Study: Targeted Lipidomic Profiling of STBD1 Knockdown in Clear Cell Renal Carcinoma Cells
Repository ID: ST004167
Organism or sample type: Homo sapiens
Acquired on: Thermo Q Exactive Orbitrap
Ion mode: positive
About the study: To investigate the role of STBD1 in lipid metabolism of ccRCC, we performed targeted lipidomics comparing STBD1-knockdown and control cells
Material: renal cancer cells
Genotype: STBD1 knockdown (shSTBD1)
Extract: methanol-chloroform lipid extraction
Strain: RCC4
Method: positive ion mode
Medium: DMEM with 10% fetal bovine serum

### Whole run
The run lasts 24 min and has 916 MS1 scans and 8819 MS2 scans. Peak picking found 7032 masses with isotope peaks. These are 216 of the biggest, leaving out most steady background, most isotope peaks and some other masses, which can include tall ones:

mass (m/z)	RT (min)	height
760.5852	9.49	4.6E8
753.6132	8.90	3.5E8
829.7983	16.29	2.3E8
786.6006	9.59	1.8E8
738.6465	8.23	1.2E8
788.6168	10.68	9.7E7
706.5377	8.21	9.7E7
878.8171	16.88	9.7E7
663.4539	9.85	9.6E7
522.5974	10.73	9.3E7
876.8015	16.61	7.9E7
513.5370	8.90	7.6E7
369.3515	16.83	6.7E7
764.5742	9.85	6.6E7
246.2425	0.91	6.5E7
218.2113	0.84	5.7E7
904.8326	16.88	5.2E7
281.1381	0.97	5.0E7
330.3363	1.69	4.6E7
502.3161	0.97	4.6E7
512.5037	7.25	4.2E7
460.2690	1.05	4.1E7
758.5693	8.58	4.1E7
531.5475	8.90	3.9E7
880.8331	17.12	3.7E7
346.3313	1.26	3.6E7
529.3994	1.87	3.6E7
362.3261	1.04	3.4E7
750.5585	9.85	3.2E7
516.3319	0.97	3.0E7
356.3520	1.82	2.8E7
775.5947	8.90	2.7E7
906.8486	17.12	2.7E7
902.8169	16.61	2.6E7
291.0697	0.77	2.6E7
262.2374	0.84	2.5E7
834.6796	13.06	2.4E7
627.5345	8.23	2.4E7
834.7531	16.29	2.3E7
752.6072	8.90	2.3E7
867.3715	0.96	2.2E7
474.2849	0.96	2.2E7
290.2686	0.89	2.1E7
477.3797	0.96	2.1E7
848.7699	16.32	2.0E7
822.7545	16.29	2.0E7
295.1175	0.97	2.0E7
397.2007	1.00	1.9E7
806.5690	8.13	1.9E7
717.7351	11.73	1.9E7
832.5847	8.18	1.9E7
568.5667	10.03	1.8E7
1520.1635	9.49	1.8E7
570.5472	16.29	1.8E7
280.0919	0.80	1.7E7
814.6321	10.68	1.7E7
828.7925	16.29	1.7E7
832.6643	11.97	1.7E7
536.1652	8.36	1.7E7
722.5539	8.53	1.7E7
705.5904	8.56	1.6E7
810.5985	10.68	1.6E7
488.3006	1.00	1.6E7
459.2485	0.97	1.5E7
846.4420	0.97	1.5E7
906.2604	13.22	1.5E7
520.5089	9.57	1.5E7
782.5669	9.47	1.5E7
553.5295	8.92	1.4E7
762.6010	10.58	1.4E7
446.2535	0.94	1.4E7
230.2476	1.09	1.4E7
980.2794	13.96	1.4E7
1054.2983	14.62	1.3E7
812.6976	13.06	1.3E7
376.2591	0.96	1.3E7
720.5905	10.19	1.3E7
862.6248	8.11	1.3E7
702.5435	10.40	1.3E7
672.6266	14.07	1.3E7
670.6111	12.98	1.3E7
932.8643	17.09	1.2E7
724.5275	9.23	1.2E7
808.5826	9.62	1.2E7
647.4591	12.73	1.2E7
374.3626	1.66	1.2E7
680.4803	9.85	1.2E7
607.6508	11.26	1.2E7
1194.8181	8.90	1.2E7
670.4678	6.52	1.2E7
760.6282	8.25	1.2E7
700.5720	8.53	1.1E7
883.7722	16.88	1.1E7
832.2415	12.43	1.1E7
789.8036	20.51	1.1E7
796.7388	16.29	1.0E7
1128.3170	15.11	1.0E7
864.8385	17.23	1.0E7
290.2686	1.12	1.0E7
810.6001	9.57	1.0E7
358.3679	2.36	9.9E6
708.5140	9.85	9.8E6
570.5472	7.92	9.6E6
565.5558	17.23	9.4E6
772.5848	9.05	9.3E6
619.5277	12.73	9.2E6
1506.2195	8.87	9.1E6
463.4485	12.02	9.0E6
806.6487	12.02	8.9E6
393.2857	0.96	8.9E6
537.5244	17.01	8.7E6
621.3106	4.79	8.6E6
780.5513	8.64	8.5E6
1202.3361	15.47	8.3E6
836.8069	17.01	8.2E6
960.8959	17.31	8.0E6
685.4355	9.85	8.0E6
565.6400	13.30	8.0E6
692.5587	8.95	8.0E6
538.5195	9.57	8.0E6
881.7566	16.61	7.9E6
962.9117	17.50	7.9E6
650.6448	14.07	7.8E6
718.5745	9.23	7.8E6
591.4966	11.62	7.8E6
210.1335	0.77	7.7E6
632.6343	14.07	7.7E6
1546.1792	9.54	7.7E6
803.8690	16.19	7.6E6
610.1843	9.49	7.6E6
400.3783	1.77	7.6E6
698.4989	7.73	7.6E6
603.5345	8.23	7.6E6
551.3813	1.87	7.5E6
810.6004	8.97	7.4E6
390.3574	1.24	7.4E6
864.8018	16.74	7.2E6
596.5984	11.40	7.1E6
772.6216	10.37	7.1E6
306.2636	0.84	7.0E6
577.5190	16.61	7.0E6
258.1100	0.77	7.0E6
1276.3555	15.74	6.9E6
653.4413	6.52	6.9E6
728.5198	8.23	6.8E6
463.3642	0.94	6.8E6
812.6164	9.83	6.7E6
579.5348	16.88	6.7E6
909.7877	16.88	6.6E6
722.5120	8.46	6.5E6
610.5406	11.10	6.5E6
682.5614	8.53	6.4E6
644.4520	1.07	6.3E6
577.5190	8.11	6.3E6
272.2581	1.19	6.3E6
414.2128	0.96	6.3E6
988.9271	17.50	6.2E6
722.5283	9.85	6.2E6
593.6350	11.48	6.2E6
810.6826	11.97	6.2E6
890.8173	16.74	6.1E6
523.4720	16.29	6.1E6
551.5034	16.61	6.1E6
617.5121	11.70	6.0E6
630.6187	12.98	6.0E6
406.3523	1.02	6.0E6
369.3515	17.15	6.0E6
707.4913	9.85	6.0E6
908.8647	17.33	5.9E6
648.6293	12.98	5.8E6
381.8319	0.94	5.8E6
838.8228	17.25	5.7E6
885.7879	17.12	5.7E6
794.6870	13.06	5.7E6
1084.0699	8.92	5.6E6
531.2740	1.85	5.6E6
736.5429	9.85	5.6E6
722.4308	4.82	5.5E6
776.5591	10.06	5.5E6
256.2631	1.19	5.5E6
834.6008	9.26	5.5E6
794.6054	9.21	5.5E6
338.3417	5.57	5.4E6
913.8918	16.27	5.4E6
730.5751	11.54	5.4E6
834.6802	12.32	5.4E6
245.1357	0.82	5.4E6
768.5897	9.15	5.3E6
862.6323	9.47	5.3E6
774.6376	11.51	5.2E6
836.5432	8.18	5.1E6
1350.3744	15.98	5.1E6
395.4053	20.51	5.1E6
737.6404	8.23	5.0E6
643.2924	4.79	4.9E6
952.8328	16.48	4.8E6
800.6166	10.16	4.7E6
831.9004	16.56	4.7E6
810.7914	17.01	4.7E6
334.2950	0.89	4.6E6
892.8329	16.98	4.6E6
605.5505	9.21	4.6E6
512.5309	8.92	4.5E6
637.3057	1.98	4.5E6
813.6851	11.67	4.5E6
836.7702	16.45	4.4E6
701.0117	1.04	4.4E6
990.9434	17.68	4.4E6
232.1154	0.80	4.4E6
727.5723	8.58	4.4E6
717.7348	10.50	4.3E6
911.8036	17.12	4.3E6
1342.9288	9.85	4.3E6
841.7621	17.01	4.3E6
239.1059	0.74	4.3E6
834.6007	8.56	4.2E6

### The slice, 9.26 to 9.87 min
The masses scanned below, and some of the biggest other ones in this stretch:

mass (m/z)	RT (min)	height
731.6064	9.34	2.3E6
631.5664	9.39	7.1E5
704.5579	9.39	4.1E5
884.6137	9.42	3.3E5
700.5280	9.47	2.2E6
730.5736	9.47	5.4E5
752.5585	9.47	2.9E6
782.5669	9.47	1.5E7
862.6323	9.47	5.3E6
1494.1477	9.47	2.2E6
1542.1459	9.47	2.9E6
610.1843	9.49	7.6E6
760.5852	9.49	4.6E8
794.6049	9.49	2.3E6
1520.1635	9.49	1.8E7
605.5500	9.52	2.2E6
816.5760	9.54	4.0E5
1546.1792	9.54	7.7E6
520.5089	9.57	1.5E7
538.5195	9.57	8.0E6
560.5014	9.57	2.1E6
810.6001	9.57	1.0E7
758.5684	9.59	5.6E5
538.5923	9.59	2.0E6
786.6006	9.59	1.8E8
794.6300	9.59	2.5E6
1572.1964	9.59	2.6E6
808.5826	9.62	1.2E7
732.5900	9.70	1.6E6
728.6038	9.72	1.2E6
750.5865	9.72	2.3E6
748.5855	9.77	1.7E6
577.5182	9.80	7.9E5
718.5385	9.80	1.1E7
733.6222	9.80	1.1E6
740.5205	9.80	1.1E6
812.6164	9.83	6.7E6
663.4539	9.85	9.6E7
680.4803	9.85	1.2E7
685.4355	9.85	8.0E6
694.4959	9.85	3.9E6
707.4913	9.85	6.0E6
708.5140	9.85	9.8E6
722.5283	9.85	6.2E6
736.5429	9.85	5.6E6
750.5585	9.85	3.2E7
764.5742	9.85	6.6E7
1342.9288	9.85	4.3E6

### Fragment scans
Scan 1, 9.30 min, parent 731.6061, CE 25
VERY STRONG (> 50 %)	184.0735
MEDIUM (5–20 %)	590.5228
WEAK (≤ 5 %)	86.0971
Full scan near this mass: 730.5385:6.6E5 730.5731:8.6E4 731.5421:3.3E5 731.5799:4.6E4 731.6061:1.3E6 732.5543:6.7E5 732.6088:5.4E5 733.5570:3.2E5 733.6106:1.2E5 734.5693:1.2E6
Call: sphingomyelin; SM 36:1;O2; C41H83N2O6P; [M+H]+. Sum composition; the individual chains are not resolved.
Peak formulas, by exact mass: 184.0735 C5H15NO4P+; 86.0971 C5H12N+

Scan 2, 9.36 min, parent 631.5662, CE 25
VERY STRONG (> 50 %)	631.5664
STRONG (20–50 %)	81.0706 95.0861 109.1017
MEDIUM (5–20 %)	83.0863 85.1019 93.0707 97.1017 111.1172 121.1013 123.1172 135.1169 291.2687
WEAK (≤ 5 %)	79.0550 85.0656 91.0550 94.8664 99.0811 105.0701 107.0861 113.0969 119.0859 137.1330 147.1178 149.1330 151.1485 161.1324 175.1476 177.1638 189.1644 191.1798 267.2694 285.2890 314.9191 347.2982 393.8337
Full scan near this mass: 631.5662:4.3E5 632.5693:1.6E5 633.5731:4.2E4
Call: Likely formula C41H76O5 ([M+H-H2O]+, ion C41H75O4+). Class: Glycerolipids.
Peak formulas, by exact mass: 631.5664 C41H75O4+ precursor; 291.2687 C20H35O+; 267.2694 C18H35O+; 191.1798 C14H23+; 151.1485 C11H19+; 149.1330 C11H17+; 147.1178 C11H15+; 137.1330 C10H17+; 135.1169 C10H15+; 123.1172 C9H15+; 121.1013 C9H13+; 119.0859 C9H11+; 111.1172 C8H15+; 109.1017 C8H13+; 107.0861 C8H11+; 99.0811 C6H11O+; 97.1017 C7H13+; 95.0861 C7H11+; 93.0707 C7H9+; 91.0550 C7H7+; 85.1019 C6H13+; 85.0656 C5H9O+; 83.0863 C6H11+; 81.0706 C6H9+; 79.0550 C6H7+

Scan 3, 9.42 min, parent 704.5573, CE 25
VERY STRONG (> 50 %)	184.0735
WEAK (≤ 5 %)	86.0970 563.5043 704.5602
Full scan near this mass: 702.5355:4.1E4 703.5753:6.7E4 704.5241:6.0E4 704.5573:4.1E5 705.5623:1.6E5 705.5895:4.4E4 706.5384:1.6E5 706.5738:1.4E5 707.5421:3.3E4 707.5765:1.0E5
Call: Lipid PC O-31:1 (C39H78NO7P, [M+H]+); chains and positions are not fixed.
Peak formulas, by exact mass: 704.5602 C39H79NO7P+ precursor; 184.0735 C5H15NO4P+

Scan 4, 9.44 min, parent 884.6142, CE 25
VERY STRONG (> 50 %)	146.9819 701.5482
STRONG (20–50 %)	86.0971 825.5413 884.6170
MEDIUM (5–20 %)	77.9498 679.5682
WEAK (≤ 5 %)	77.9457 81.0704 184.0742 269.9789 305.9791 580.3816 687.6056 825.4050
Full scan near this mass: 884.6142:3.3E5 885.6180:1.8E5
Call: Likely formula C50H88NO8P ([M+Na]+, ion C50H88NNaO8P+). Class: Glycerophospholipids.
Peak formulas, by exact mass: 884.6170 C50H88NNaO8P+ precursor; 701.5482 C38H79NaO7P+; 146.9819 C2H5NaO4P+; 86.0971 C5H12N+

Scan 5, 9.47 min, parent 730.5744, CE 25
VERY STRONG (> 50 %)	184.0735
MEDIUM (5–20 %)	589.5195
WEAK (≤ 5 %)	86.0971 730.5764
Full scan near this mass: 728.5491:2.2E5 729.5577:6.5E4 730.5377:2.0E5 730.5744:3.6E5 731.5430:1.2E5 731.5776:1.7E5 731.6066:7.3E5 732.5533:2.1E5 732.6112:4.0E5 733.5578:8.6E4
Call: Ion formula C41H81NO7P+; adduct and structure open. Class: Glycerophospholipids.
Peak formulas, by exact mass: 730.5764 C41H81NO7P+ precursor; 184.0735 C5H15NO4P+; 86.0971 C5H12N+

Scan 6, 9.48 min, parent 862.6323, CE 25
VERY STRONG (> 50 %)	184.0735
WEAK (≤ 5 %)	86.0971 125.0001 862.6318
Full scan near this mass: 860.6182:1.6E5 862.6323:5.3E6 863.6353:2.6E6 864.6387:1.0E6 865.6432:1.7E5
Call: Likely formula C50H88NO8P ([M+H]+, ion C50H89NO8P+). Class: Glycerophospholipids.
Peak formulas, by exact mass: 862.6318 C50H89NO8P+ precursor; 184.0735 C5H15NO4P+; 86.0971 C5H12N+

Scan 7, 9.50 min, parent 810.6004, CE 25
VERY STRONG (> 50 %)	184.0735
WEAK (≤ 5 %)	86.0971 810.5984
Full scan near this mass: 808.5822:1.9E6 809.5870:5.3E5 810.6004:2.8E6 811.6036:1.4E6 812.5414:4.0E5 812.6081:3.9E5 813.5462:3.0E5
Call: Likely formula C46H84NO8P ([M+H]+, ion C46H85NO8P+). Class: Glycerophospholipids.
Peak formulas, by exact mass: 810.5984 C46H85NO8P+ precursor; 184.0735 C5H15NO4P+; 86.0971 C5H12N+

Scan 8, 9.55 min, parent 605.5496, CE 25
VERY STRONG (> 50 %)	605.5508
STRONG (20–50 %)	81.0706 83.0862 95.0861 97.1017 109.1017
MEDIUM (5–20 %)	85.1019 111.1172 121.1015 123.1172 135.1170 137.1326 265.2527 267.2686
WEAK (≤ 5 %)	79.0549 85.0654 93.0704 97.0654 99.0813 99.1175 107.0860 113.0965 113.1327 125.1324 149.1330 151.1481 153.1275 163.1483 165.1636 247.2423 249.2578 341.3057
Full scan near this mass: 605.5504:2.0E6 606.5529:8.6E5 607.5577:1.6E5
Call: Ion formula C39H73O4+; adduct and structure open. Class: Glycerolipids.
Peak formulas, by exact mass: 605.5508 C39H73O4+ precursor; 341.3057 C21H41O3+; 247.2423 C18H31+; 163.1483 C12H19+; 151.1481 C11H19+; 149.1330 C11H17+; 137.1326 C10H17+; 135.1170 C10H15+; 125.1324 C9H17+; 123.1172 C9H15+; 121.1015 C9H13+; 111.1172 C8H15+; 109.1017 C8H13+; 107.0860 C8H11+; 99.1175 C7H15+; 97.1017 C7H13+; 95.0861 C7H11+; 93.0704 C7H9+; 85.1019 C6H13+; 83.0862 C6H11+; 81.0706 C6H9+; 79.0549 C6H7+

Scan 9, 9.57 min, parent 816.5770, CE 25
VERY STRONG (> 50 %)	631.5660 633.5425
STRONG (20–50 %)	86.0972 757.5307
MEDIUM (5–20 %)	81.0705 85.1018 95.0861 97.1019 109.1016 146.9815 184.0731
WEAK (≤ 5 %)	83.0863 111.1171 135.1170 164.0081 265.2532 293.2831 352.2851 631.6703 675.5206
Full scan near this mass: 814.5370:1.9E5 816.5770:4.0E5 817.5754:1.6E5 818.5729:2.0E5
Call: Likely formula C44H82NO10P ([M+H]+, ion C44H83NO10P+). Class: Glycerophospholipids.
Peak formulas, by exact mass: 757.5307 C41H76NO9P+•; 675.5206 C41H71O7+; 109.1016 C8H13+; 97.1019 C7H13+; 95.0861 C7H11+; 86.0972 C5H12N+; 85.1018 C6H13+; 83.0863 C6H11+; 81.0705 C6H9+

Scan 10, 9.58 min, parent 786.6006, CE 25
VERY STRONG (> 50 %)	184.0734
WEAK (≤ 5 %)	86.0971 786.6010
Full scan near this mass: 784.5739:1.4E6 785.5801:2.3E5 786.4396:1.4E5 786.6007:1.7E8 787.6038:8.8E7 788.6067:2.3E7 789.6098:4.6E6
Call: Ion formula C44H85NO8P+; adduct and structure open. Class: Glycerophospholipids.
Peak formulas, by exact mass: 786.6010 C44H85NO8P+ precursor; 184.0734 C5H15NO4P+

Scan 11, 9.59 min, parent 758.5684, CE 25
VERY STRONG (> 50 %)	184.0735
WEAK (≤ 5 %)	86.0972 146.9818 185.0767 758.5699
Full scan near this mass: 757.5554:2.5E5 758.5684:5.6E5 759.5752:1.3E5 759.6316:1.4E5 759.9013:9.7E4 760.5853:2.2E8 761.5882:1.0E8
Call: Tentatively the lipid PC 34:2 (C42H80NO8P, [M+H]+).
Peak formulas, by exact mass: 758.5699 C42H81NO8P+ precursor; 184.0735 C5H15NO4P+

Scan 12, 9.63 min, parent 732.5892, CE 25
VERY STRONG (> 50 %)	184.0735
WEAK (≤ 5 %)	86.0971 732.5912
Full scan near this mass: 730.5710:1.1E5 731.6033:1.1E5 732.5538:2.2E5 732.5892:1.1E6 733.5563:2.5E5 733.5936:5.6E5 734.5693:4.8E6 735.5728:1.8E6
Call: Likely formula C41H82NO7P ([M+H]+, ion C41H83NO7P+). Class: Glycerophospholipids.
Peak formulas, by exact mass: 732.5912 C41H83NO7P+ precursor; 184.0735 C5H15NO4P+; 86.0971 C5H12N+

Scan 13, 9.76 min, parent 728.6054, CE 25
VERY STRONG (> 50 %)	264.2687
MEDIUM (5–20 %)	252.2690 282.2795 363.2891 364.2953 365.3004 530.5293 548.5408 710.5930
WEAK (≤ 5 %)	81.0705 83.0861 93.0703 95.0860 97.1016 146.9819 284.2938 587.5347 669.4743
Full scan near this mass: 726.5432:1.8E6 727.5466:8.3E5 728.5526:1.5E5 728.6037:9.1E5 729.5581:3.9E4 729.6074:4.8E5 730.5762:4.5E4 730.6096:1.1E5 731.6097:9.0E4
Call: Lipid: HexCer 18:1;O2/18:0 (C42H81NO8, [M+H]+). Double-bond positions are not determined.
Peak formulas, by exact mass: 252.2690 C17H34N+

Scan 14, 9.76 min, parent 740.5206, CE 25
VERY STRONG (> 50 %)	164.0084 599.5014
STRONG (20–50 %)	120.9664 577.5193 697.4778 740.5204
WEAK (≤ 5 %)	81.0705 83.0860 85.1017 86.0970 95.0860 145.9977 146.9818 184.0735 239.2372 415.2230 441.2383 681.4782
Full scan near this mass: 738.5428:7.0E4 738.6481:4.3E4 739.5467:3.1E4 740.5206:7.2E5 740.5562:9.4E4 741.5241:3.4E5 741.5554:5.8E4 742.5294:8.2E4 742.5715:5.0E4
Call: Likely formula C39H76NO8P ([M+Na]+, ion C39H76NNaO8P+). Class: Glycerophospholipids.
Peak formulas, by exact mass: 740.5204 C39H76NNaO8P+ precursor; 577.5193 C35H70NaO4+; 164.0084 C2H8NNaO4P+

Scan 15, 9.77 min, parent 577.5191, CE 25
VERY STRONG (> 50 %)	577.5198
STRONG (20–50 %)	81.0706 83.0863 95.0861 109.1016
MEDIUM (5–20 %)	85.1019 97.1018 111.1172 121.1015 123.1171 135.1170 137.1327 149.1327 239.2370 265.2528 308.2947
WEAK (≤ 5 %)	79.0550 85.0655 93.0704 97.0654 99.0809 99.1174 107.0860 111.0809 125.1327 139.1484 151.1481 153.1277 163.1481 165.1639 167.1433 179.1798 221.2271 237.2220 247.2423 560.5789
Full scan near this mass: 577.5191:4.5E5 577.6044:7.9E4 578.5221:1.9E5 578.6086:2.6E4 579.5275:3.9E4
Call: Ion formula C37H69O4+; adduct and structure open. Class: Glycerolipids.
Peak formulas, by exact mass: 577.5198 C37H69O4+ precursor; 247.2423 C18H31+; 221.2271 C16H29+; 165.1639 C12H21+; 163.1481 C12H19+; 153.1277 C10H17O+; 151.1481 C11H19+; 149.1327 C11H17+; 137.1327 C10H17+; 135.1170 C10H15+; 125.1327 C9H17+; 123.1171 C9H15+; 121.1015 C9H13+; 111.1172 C8H15+; 109.1016 C8H13+; 107.0860 C8H11+; 99.1174 C7H15+; 97.1018 C7H13+; 95.0861 C7H11+; 93.0704 C7H9+; 85.1019 C6H13+; 85.0655 C5H9O+; 83.0863 C6H11+; 81.0706 C6H9+; 79.0550 C6H7+

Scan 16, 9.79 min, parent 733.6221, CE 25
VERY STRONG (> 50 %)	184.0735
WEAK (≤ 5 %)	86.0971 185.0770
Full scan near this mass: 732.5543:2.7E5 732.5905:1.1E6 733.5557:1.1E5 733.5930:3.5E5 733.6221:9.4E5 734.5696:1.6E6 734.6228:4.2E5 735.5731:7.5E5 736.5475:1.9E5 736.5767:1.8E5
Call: Lipid: SM 36:0;O2 (C41H85N2O6P, [M+H]+). Sum composition; the individual chains are not resolved.
Peak formulas, by exact mass: 184.0735 C5H15NO4P+

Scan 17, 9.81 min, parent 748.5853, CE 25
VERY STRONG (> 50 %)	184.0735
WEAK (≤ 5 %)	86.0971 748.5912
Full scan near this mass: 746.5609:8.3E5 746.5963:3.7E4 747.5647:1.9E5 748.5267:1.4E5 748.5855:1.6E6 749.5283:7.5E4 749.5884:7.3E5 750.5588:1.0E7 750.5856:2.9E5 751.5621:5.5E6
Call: Likely formula C41H82NO8P ([M+H]+, ion C41H83NO8P+). Class: Glycerophospholipids.
Peak formulas, by exact mass: 748.5912 C41H83NO8P+ precursor; 184.0735 C5H15NO4P+; 86.0971 C5H12N+

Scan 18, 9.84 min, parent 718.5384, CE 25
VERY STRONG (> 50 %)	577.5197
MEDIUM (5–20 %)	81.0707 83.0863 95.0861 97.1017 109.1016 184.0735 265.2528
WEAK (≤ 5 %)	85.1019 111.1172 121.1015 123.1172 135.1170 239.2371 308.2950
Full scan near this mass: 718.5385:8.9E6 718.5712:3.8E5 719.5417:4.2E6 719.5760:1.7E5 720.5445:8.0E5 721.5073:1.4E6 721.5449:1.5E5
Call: Elutes with scan 14, and together they fit one molecule, C39H76NO8P, as [M+Na]+ there and [M+H]+ here. The ion is then C39H77NO8P+.

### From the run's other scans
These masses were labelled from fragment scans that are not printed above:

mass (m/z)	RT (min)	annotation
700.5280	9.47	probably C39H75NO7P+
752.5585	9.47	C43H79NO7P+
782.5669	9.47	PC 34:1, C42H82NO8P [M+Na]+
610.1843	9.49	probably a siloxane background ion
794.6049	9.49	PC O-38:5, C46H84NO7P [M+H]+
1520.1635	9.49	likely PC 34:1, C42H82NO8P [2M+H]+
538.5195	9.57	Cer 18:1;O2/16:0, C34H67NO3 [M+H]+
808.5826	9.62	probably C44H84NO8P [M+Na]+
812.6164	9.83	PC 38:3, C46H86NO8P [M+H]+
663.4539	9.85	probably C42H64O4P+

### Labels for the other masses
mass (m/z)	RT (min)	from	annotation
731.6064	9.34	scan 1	SM 36:1;O2, C41H83N2O6P [M+H]+
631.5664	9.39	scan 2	probably C41H76O5 [M+H-H2O]+
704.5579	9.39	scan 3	PC O-31:1, C39H78NO7P [M+H]+
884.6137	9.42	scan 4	probably C50H88NO8P [M+Na]+
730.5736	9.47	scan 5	C41H81NO7P+
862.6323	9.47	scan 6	probably C50H88NO8P [M+H]+
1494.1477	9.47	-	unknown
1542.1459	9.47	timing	probably [2M+Na]+ of the molecule that gives 782.5669 (PC 34:1)
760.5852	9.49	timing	probably [M+H]+ of the molecule that gives 782.5669 (PC 34:1)
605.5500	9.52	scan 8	C39H73O4+
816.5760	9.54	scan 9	probably C44H82NO10P [M+H]+
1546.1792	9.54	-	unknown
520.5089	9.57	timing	probably [M+H-H2O]+ of the molecule that gives 538.5195 (Cer 18:1;O2/16:0)
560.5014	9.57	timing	probably [M+Na]+ of the molecule that gives 538.5195 (Cer 18:1;O2/16:0)
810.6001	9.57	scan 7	probably C46H84NO8P [M+H]+
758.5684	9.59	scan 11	tentatively PC 34:2, C42H80NO8P [M+H]+
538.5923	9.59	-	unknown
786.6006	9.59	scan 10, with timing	probably [M+H]+ of the molecule that gives 808.5826 (C44H84NO8P)
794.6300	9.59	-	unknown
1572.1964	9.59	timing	probably [2M+H]+ of the molecule that gives 808.5826 (C44H84NO8P)
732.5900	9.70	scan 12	probably C41H82NO7P [M+H]+
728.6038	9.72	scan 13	HexCer 18:1;O2/18:0, C42H81NO8 [M+H]+
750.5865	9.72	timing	probably [M+Na]+ of the molecule that gives 728.6038 (HexCer 18:1;O2/18:0)
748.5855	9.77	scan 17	probably C41H82NO8P [M+H]+
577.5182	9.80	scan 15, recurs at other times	C37H69O4+ (perhaps background, or a peak's tail)
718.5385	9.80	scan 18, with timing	probably [M+H]+ of the molecule that gives 740.5205 (C39H76NO8P)
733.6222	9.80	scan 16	SM 36:0;O2, C41H85N2O6P [M+H]+
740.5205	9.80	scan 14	probably C39H76NO8P [M+Na]+
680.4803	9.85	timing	probably [M+NH4]+ of the molecule that gives 663.4539 (C42H63O4P)
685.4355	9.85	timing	probably [M+Na]+ of the molecule that gives 663.4539 (C42H63O4P)
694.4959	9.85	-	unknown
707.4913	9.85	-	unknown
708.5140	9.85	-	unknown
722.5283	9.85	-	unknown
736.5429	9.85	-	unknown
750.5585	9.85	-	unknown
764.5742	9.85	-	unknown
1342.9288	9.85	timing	probably [2M+NH4]+ of the molecule that gives 663.4539 (C42H63O4P)

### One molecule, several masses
- At 9.47 min, 3 masses probably come from one molecule, PC 34:1 (C42H82NO8P): 782.5669 [M+Na]+, 760.5852 [M+H]+ and 1542.1459 [2M+Na]+.
- At 9.57 min, 3 masses probably come from one molecule, Cer 18:1;O2/16:0 (C34H67NO3): 538.5195 [M+H]+, 560.5014 [M+Na]+ and 520.5089 [M+H-H2O]+.
- At 9.62 min, 3 masses probably come from one molecule, C44H84NO8P: 808.5826 [M+Na]+, 786.6006 [M+H]+ and 1572.1964 [2M+H]+.
- At 9.72 min, 2 masses probably come from one molecule, HexCer 18:1;O2/18:0 (C42H81NO8): 728.6038 [M+H]+ and 750.5865 [M+Na]+.
- At 9.80 min, 2 masses probably come from one molecule, C39H76NO8P: 740.5205 [M+Na]+ and 718.5385 [M+H]+.
- At 9.85 min, 4 masses probably come from one molecule, C42H63O4P: 663.4539 [M+H]+, 685.4355 [M+Na]+, 680.4803 [M+NH4]+ and 1342.9288 [2M+NH4]+.